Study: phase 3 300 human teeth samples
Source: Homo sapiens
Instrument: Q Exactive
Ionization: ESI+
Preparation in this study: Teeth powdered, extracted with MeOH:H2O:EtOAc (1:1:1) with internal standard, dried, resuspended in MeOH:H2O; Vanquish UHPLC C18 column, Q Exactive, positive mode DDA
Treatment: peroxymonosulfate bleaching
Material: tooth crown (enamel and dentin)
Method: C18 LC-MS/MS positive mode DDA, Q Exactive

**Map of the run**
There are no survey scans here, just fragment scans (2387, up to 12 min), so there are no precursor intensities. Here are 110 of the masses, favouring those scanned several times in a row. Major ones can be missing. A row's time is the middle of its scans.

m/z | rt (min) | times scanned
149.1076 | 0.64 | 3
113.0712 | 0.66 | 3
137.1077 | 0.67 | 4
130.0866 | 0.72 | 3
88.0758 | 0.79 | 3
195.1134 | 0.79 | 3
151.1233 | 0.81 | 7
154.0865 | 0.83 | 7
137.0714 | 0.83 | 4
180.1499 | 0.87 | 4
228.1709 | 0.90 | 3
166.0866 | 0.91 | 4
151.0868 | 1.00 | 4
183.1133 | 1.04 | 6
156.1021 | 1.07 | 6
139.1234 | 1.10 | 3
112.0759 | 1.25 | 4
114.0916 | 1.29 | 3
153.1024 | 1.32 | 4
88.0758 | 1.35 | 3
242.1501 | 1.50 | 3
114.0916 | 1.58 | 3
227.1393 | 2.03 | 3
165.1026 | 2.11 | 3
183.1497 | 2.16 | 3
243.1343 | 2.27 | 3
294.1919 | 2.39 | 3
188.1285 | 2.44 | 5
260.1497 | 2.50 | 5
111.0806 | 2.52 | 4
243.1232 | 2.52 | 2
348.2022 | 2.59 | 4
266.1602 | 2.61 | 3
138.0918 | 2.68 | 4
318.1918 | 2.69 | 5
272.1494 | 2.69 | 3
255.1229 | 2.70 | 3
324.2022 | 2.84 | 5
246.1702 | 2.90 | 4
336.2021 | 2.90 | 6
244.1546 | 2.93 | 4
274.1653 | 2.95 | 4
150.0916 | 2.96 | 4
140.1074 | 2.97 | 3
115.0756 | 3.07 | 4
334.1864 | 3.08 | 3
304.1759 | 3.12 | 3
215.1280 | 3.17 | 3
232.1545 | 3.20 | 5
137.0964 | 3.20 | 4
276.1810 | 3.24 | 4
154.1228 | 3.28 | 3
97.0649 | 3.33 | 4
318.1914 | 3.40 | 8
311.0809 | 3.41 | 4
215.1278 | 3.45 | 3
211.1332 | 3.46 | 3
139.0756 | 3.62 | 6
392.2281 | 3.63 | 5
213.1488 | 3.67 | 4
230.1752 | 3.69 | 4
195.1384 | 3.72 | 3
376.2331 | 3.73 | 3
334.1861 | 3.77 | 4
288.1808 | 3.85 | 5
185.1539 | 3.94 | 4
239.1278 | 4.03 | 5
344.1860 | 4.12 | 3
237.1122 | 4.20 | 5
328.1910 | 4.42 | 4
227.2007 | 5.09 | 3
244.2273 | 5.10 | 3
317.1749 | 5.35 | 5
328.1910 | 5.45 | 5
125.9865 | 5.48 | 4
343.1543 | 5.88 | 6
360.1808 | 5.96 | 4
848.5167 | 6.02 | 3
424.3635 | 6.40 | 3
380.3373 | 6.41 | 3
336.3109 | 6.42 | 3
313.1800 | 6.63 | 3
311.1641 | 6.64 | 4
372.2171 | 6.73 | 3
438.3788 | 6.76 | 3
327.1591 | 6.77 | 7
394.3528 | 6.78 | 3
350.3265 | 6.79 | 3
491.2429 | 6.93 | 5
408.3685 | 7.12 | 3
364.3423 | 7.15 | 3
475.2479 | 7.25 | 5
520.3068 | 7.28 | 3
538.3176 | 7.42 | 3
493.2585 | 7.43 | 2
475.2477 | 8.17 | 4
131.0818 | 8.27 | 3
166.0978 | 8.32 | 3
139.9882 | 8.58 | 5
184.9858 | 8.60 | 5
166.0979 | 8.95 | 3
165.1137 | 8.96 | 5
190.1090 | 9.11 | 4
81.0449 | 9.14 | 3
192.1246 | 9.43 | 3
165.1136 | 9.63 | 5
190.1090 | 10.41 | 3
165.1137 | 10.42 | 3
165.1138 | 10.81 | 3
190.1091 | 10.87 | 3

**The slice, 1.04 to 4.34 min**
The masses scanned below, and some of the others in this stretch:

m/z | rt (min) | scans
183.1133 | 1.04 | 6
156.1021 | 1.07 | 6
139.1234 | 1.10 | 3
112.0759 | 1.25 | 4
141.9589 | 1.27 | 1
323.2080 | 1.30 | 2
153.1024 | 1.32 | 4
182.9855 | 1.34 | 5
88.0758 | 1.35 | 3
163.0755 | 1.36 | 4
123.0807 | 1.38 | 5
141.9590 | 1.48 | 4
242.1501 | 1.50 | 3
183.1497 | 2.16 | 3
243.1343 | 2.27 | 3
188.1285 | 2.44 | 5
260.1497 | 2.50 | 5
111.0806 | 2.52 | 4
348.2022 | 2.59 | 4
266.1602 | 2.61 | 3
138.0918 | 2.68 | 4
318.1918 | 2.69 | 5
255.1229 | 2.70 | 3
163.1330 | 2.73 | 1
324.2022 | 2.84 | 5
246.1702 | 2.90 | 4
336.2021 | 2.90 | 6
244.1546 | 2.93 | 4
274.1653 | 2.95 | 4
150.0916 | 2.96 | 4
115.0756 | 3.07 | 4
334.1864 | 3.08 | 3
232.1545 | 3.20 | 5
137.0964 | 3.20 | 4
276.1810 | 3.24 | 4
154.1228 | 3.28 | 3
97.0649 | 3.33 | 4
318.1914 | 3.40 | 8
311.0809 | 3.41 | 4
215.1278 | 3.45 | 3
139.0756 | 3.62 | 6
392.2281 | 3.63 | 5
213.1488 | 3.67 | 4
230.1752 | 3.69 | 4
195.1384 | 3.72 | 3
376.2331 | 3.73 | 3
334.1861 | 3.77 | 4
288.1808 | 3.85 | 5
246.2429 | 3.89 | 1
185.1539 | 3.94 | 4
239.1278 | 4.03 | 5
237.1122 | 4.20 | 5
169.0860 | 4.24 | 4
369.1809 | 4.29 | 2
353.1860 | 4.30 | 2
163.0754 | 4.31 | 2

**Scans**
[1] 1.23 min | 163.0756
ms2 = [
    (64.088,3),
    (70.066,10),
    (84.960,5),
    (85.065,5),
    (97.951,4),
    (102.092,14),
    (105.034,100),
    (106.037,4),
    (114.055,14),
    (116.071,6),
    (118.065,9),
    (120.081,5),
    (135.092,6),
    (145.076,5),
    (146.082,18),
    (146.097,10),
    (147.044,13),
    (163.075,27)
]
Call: Likely formula C10H10O2 ([M+H]+, ion C10H11O2+). Estimated probability 0.76.
Possible structures for C10H10O2 [M+H]+ (probability):
  0.36 Benzoylacetone, CC(=O)CC(=O)c1ccccc1
  0.06 Allyl benzoate, C=CCOC(=O)c1ccccc1
  0.58 something else
Peak formulas, by exact mass:
  m/z 163.075 C10H11O2+ (precursor)
  m/z 147.044 C9H7O2+ loss of CH4
  m/z 105.034 C7H5O+ loss of C3H6O

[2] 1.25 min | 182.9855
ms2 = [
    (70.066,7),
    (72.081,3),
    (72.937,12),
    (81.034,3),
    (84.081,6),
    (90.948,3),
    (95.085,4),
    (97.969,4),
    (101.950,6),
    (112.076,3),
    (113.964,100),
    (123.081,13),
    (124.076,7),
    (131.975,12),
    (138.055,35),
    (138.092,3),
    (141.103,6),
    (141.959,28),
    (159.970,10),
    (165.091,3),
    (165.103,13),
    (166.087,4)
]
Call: Reads as iron adduct ion (FeC5H7N2O2+). Estimated probability 0.70.

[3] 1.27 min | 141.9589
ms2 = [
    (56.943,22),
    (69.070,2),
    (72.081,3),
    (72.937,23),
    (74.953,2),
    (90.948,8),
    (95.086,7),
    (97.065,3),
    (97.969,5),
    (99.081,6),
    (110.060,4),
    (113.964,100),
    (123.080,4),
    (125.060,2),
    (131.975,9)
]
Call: Reads as iron adduct ion (FeC3H4NO2+). Estimated probability 0.97.

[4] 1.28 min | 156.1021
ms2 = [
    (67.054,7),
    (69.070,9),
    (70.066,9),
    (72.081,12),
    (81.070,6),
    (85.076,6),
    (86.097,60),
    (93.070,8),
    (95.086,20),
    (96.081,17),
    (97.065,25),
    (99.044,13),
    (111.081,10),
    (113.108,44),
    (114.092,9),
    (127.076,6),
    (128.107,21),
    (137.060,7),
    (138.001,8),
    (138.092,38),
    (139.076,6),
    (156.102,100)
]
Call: Likely formula C8H13NO2 ([M+H]+, ion C8H14NO2+). Estimated probability 0.89.
Peak formulas, by exact mass:
  m/z 156.102 C8H14NO2+ (precursor)
  m/z 139.076 C8H11O2+ loss of NH3
  m/z 138.092 C8H12NO+ loss of H2O
  m/z 128.107 C7H14NO+ loss of CO
  m/z 127.076 C7H11O2+ loss of CH3N
  m/z 114.092 C6H12NO+ loss of C2H2O
  m/z 111.081 C7H11O+ loss of CH3NO
  m/z 99.044 C5H7O2+ loss of C3H7N
  m/z 97.065 C6H9O+ loss of C2H5NO
  m/z 96.081 C6H10N+ loss of C2H4O2
  m/z 95.086 C7H11+ loss of CH3NO2
  m/z 93.070 C7H9+ loss of CH5NO2
  m/z 86.097 C5H12N+ loss of C3H2O2
  m/z 81.070 C6H9+ loss of C2H5NO2
  m/z 72.081 C4H10N+ loss of C4H4O2
  m/z 70.066 C4H8N+ loss of C4H6O2
  m/z 69.070 C5H9+ loss of C3H5NO2
  m/z 67.054 C5H7+ loss of C3H7NO2

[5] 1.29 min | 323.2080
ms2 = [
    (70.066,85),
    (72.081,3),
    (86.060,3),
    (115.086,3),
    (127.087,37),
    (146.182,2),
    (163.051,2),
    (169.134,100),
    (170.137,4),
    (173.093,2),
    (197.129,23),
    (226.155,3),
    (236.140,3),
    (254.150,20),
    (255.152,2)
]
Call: Likely formula C16H26N4O3 ([M+H]+, ion C16H27N4O3+). Estimated probability 0.85.
Peak formulas, by exact mass:
  m/z 254.150 C12H20N3O3+ loss of C4H7N
  m/z 197.129 C10H17N2O2+
  m/z 169.134 C9H17N2O+
  m/z 127.087 C6H11N2O+
  m/z 70.066 C4H8N+

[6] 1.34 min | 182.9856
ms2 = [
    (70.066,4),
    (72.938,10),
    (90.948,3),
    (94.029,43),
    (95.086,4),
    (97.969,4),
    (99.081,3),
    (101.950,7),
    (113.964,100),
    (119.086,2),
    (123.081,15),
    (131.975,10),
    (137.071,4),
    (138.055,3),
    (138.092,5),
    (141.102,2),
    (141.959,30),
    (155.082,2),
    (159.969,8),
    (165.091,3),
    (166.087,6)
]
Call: Reads as iron adduct ion (FeC5H7N2O2+). Estimated probability 0.70.

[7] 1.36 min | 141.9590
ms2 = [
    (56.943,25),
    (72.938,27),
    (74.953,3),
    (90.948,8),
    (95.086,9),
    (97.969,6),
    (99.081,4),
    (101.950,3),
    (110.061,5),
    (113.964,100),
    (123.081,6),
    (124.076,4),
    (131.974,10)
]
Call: Reads as iron adduct ion (FeC3H4NO2+). Estimated probability 0.97.

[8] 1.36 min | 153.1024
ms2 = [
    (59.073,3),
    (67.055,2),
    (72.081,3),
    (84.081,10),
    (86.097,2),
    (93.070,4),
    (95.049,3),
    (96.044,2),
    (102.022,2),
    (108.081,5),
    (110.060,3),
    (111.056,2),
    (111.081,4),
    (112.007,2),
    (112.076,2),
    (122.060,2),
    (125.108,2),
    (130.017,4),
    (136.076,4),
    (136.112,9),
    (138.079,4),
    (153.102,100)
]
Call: Likely formula C8H12N2O ([M+H]+, ion C8H13N2O+). Estimated probability 0.83.
Peak formulas, by exact mass:
  m/z 153.102 C8H13N2O+ (precursor)
  m/z 138.079 C7H10N2O+•
  m/z 136.076 C8H10NO+ loss of NH3
  m/z 125.108 C7H13N2+ loss of CO
  m/z 122.060 C7H8NO+ loss of CH5N
  m/z 112.076 C6H10NO+ loss of C2H3N
  m/z 111.081 C7H11O+ loss of CH2N2
  m/z 111.056 C5H7N2O+ loss of C3H6
  m/z 110.060 C6H8NO+ loss of C2H5N
  m/z 108.081 C7H10N+ loss of CH3NO
  m/z 96.044 C5H6NO+ loss of C3H7N
  m/z 95.049 C6H7O+ loss of C2H6N2
  m/z 93.070 C7H9+ loss of CH4N2O
  m/z 86.097 C5H12N+ loss of C3HNO
  m/z 84.081 C5H10N+ loss of C3H3NO
  m/z 72.081 C4H10N+ loss of C4H3NO
  m/z 67.055 C5H7+ loss of C3H6N2O

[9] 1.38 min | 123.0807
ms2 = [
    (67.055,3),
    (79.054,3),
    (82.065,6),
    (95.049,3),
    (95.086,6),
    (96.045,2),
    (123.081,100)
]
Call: Composition C8H11O+; not identified further. Estimated probability 0.97.
Possible structures for C8H10O [M+H]+ (probability):
  0.09 5-ethenylcyclopentene-1-carbaldehyde, C=CC1CCC=C1C=O
  0.08 2-ethylidenehexa-3,4-dienal, CC=C=CC(C=O)=CC
  0.04 2-ethenylcyclopentene-1-carbaldehyde, C=CC1=C(C=O)CCC1
  0.04 2-cyclohexylideneethenone, O=C=C=C1CCCCC1
  0.75 something else
Peak formulas, by exact mass:
  m/z 95.086 C7H11+ loss of CO
  m/z 95.049 C6H7O+ loss of C2H4
  m/z 79.054 C6H7+ loss of C2H4O
  m/z 67.055 C5H7+ loss of C3H4O

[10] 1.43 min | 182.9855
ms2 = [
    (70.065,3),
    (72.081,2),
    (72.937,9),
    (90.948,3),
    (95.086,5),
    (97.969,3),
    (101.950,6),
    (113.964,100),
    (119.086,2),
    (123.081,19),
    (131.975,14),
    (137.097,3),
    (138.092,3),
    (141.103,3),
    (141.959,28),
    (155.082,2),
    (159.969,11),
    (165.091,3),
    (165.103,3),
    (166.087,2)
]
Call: Reads as iron adduct ion (FeC5H7N2O2+). Estimated probability 0.70.

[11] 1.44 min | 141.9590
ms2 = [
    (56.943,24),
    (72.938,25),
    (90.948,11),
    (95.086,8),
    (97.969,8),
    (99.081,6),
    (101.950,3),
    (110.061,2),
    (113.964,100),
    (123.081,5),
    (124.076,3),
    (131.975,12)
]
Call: Reads as iron adduct ion (FeC3H4NO2+). Estimated probability 0.97.

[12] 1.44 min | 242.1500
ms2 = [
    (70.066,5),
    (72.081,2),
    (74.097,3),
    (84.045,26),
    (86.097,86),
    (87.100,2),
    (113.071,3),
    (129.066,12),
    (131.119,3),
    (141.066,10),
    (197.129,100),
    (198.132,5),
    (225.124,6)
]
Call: Tentatively CC(C)CC1NC(=O)C(CCC(N)=O)NC1=O or a related isomer (C11H19N3O3, [M+H]+). Estimated probability 0.51. Likely class: Carboxylic acids and derivatives.
Peak formulas, by exact mass:
  m/z 225.124 C11H17N2O3+ loss of NH3
  m/z 197.129 C10H17N2O2+ loss of CH3NO
  m/z 141.066 C6H9N2O2+
  m/z 129.066 C5H9N2O2+
  m/z 86.097 C5H12N+
  m/z 84.045 C4H6NO+
  m/z 70.066 C4H8N+

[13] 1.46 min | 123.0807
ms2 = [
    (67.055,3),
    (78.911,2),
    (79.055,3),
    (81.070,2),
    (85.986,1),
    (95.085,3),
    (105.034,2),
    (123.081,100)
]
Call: Likely formula C8H10O ([M+H]+, ion C8H11O+). Estimated probability 0.88.
Possible structures for C8H10O [M+H]+ (probability):
  0.18 3-cyclopent-3-en-1-ylprop-2-enal, O=CC=CC1CC=CC1
  0.11 1-methyl-3-oxatricyclo[3.2.1.02,4]oct-2(4)-ene, CC12CCC(C1)C1=C2O1
  0.09 spiro[5-oxatricyclo[4.1.0.02,4]heptane-3,1'-cyclopropane], C1C2OC3C(C12)C31CC1
  0.62 something else
Peak formulas, by exact mass:
  m/z 95.085 C7H11+ loss of CO
  m/z 81.070 C6H9+ loss of C2H2O
  m/z 79.055 C6H7+ loss of C2H4O
  m/z 67.055 C5H7+ loss of C3H4O

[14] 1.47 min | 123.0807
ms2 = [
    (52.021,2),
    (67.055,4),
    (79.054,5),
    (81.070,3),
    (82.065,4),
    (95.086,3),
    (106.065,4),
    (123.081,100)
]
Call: Composition C8H11O+; not identified further. This scan alone may not settle the call. Estimated probability 0.94.
Possible structures for C8H10O [M+H]+ (probability):
  0.05 4-methylidene-2-oxatricyclo[3.2.1.01,3]octane, C=C1C2CCC3(C2)OC13
  0.03 2-(2-methylcyclopent-2-en-1-ylidene)acetaldehyde, CC1=CCCC1=CC=O
  0.03 4-methylidenebicyclo[3.2.0]heptan-6-one, C=C1CCC2CC(=O)C12
  0.89 something else
Peak formulas, by exact mass:
  m/z 95.086 C7H11+ loss of CO
  m/z 81.070 C6H9+ loss of C2H2O
  m/z 79.054 C6H7+ loss of C2H4O
  m/z 67.055 C5H7+ loss of C3H4O

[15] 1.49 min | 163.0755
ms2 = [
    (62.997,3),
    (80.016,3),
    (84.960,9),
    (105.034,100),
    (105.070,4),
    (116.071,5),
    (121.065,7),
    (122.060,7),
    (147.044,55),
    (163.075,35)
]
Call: Likely formula C10H10O2 ([M+H]+, ion C10H11O2+). Estimated probability 0.81.
Possible structures for C10H10O2 [M+H]+ (probability):
  0.20 Benzoylacetone, CC(=O)CC(=O)c1ccccc1
  0.04 Allyl benzoate, C=CCOC(=O)c1ccccc1
  0.76 something else
Peak formulas, by exact mass:
  m/z 163.075 C10H11O2+ (precursor)
  m/z 147.044 C9H7O2+ loss of CH4
  m/z 121.065 C8H9O+ loss of C2H2O
  m/z 105.070 C8H9+ loss of C2H2O2
  m/z 105.034 C7H5O+ loss of C3H6O

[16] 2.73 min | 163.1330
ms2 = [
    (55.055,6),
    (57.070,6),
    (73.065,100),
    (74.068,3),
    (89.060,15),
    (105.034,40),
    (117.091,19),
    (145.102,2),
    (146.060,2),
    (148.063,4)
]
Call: [M+H]+ of C8H18O3, probably Diethylene glycol diethyl ether, CCOCCOCCOCC. Estimated probability 0.78. Likely class: Organooxygen compounds.
Possible structures for C8H18O3 [M+H]+ (probability):
  0.78 Diethylene glycol diethyl ether, CCOCCOCCOCC
  0.22 something else
Peak formulas, by exact mass:
  m/z 117.091 C6H13O2+ loss of C2H6O
  m/z 89.060 C4H9O2+ (piece *OCCOCC)
  m/z 73.065 C4H9O+ (piece *CCOCC)
  m/z 57.070 C4H9+
  m/z 55.055 C4H7+

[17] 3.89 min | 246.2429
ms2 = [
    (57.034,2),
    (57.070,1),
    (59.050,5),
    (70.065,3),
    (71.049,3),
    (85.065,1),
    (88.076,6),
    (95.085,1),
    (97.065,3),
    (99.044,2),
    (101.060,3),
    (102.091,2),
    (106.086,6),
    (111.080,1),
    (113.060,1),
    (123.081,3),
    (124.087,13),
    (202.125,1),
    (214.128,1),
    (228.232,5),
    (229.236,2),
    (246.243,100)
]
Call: Composition C14H32NO2+; not identified further. Estimated probability 1.00. Likely class: Fatty Acyls.
Peak formulas, by exact mass:
  m/z 246.243 C14H32NO2+ (precursor)
  m/z 228.232 C14H30NO+ loss of H2O
  m/z 111.080 C7H11O+
  m/z 101.060 C5H9O2+
  m/z 97.065 C6H9O+
  m/z 95.085 C7H11+
  m/z 85.065 C5H9O+
  m/z 71.049 C4H7O+
  m/z 59.050 C3H7O+
  m/z 57.070 C4H9+
  m/z 57.034 C3H5O+

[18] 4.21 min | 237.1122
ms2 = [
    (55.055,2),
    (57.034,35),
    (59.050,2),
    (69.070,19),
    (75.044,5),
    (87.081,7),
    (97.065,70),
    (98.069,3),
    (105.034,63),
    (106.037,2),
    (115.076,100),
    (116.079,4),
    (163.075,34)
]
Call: Likely formula C13H16O4 ([M+H]+, ion C13H17O4+). Estimated probability 0.93.
Peak formulas, by exact mass:
  m/z 163.075 C10H11O2+ loss of C3H6O2
  m/z 115.076 C6H11O2+
  m/z 105.034 C7H5O+
  m/z 97.065 C6H9O+
  m/z 87.081 C5H11O+
  m/z 75.044 C3H7O2+
  m/z 69.070 C5H9+
  m/z 57.034 C3H5O+

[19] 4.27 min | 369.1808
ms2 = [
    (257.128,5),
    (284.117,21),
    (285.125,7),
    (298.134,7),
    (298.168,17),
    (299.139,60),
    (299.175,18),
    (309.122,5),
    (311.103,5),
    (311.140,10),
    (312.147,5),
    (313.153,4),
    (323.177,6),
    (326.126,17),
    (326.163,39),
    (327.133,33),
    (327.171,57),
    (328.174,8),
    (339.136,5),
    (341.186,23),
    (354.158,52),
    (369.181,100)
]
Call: Likely formula C21H24N2O4 ([M+H]+, ion C21H25N2O4+). Estimated probability 0.98.
Peak formulas, by exact mass:
  m/z 369.181 C21H25N2O4+ (precursor)
  m/z 354.158 C20H22N2O4+•
  m/z 341.186 C20H25N2O3+ loss of CO
  m/z 339.136 C19H19N2O4+ loss of C2H6
  m/z 327.171 C19H23N2O3+ loss of C2H2O
  m/z 327.133 C18H19N2O4+ loss of C3H6
  m/z 326.163 C19H22N2O3+•
  m/z 326.126 C18H18N2O4+•
  m/z 323.177 C20H23N2O2+ loss of CH2O2
  m/z 311.140 C18H19N2O3+ loss of C3H6O
  m/z 311.103 C17H15N2O4+ loss of C4H10
  m/z 299.175 C18H23N2O2+ loss of C3H2O2
  m/z 299.139 C17H19N2O3+ loss of C4H6O
  m/z 298.168 C18H22N2O2+•
  m/z 285.125 C16H17N2O3+ loss of C5H8O
  m/z 284.117 C16H16N2O3+•
  m/z 257.128 C15H17N2O2+

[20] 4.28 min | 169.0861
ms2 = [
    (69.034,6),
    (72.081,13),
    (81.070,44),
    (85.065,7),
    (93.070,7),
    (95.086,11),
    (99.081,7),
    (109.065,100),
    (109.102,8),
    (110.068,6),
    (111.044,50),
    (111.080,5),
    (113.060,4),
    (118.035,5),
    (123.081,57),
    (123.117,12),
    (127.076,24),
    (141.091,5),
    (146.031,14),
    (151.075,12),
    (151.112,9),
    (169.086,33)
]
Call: Composition C9H13O3+; not identified further. Estimated probability 1.00.
Peak formulas, by exact mass:
  m/z 169.086 C9H13O3+ (precursor)
  m/z 151.075 C9H11O2+ loss of H2O
  m/z 141.091 C8H13O2+ loss of CO
  m/z 127.076 C7H11O2+ loss of C2H2O
  m/z 113.060 C6H9O2+ loss of C3H4O
  m/z 111.080 C7H11O+ loss of C2H2O2
  m/z 111.044 C6H7O2+ loss of C3H6O
  m/z 109.065 C7H9O+ loss of C2H4O2
  m/z 99.081 C6H11O+ loss of C3H2O2
  m/z 95.086 C7H11+ loss of C2H2O3
  m/z 93.070 C7H9+ loss of C2H4O3
  m/z 85.065 C5H9O+ loss of C4H4O2
  m/z 81.070 C6H9+ loss of C3H4O3
  m/z 69.034 C4H5O+

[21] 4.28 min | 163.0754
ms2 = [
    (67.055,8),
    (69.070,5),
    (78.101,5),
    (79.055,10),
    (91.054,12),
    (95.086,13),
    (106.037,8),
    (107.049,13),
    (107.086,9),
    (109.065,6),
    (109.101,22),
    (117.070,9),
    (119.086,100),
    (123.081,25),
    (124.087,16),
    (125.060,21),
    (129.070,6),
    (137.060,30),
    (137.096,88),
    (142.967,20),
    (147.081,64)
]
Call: Composition C10H11O2+; not identified further. Estimated probability 0.97.
Peak formulas, by exact mass:
  m/z 137.060 C8H9O2+ loss of C2H2
  m/z 125.060 C7H9O2+ loss of C3H2
  m/z 119.086 C9H11+ loss of CO2
  m/z 117.070 C9H9+ loss of CH2O2
  m/z 109.065 C7H9O+ loss of C3H2O
  m/z 107.086 C8H11+ loss of C2O2
  m/z 107.049 C7H7O+ loss of C3H4O
  m/z 91.054 C7H7+ loss of C3H4O2
  m/z 79.055 C6H7+ loss of C4H4O2
  m/z 67.055 C5H7+ loss of C5H4O2

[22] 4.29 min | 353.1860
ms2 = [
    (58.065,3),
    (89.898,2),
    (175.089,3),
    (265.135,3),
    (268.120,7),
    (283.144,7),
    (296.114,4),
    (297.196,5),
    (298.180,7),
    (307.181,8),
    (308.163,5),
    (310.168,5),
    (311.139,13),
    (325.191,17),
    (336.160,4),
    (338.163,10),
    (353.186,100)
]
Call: Likely formula C21H24N2O3 ([M+H]+, ion C21H25N2O3+). Estimated probability 0.94.
Peak formulas, by exact mass:
  m/z 353.186 C21H25N2O3+ (precursor)
  m/z 338.163 C20H22N2O3+•
  m/z 336.160 C21H22NO3+ loss of NH3
  m/z 325.191 C20H25N2O2+ loss of CO
  m/z 311.139 C18H19N2O3+ loss of C3H6
  m/z 310.168 C19H22N2O2+•
  m/z 307.181 C20H23N2O+ loss of CH2O2
  m/z 298.180 C19H24NO2+ loss of C2HNO
  m/z 297.196 C19H25N2O+ loss of C2O2
  m/z 283.144 C17H19N2O2+ loss of C4H6O
  m/z 268.120 C16H16N2O2+•
  m/z 265.135 C17H17N2O+ loss of C4H8O2
  m/z 58.065 C3H8N+

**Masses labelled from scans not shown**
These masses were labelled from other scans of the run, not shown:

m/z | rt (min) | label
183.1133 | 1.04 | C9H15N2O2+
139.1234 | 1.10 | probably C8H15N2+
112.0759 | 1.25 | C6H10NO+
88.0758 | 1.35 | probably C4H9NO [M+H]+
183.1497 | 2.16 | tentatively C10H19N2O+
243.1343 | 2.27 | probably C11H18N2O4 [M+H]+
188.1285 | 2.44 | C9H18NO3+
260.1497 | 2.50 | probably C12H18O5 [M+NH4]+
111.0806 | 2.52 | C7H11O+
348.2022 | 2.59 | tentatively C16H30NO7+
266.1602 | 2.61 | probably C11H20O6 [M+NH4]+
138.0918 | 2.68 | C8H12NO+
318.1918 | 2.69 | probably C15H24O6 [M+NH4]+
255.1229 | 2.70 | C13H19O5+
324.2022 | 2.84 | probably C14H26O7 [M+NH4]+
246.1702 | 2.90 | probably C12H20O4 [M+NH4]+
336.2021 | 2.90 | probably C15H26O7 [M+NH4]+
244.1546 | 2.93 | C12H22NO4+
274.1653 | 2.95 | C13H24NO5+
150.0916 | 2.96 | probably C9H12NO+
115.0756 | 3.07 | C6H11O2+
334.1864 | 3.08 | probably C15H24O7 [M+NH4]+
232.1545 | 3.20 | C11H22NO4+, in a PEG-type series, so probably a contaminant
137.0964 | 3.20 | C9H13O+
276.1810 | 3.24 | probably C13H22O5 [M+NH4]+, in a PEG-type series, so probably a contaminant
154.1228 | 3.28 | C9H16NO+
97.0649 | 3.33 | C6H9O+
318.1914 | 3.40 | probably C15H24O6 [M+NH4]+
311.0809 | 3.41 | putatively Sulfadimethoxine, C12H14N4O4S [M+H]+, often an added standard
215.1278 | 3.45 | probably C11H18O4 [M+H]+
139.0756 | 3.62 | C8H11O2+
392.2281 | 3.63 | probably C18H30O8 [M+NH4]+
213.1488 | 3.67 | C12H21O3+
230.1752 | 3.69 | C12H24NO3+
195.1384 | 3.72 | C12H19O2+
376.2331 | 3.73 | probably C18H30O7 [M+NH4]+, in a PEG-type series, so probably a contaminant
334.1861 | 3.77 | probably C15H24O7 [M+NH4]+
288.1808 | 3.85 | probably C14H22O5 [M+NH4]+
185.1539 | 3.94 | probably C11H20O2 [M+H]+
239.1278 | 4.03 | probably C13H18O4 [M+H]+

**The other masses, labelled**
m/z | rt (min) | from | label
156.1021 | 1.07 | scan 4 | probably C8H13NO2 [M+H]+
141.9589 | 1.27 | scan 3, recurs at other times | probably an iron adduct ion (perhaps background, or a peak's tail)
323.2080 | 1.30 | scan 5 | probably C16H26N4O3 [M+H]+
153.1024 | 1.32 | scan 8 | probably C8H12N2O [M+H]+
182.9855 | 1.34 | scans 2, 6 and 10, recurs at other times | probably an iron adduct ion (perhaps background, or a peak's tail)
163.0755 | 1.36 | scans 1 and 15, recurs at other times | probably C10H10O2 [M+H]+ (perhaps background, or a peak's tail)
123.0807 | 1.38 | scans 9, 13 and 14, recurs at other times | probably C8H10O [M+H]+ (perhaps background, or a peak's tail)
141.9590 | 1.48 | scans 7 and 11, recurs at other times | probably an iron adduct ion (perhaps background, or a peak's tail)
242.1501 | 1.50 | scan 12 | tentatively CC(C)CC1NC(=O)C(CCC(N)=O)NC1=O or an isomer, C11H19N3O3 [M+H]+
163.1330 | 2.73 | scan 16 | likely Diethylene glycol diethyl ether, C8H18O3 [M+H]+, usually a lab contaminant
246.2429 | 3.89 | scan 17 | C14H32NO2+
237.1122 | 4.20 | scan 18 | probably C13H16O4 [M+H]+
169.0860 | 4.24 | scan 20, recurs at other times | C9H13O3+ (perhaps background, or a peak's tail)
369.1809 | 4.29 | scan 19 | probably C21H24N2O4 [M+H]+
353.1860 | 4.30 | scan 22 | probably C21H24N2O3 [M+H]+
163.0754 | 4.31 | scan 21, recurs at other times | C10H11O2+ (perhaps background, or a peak's tail)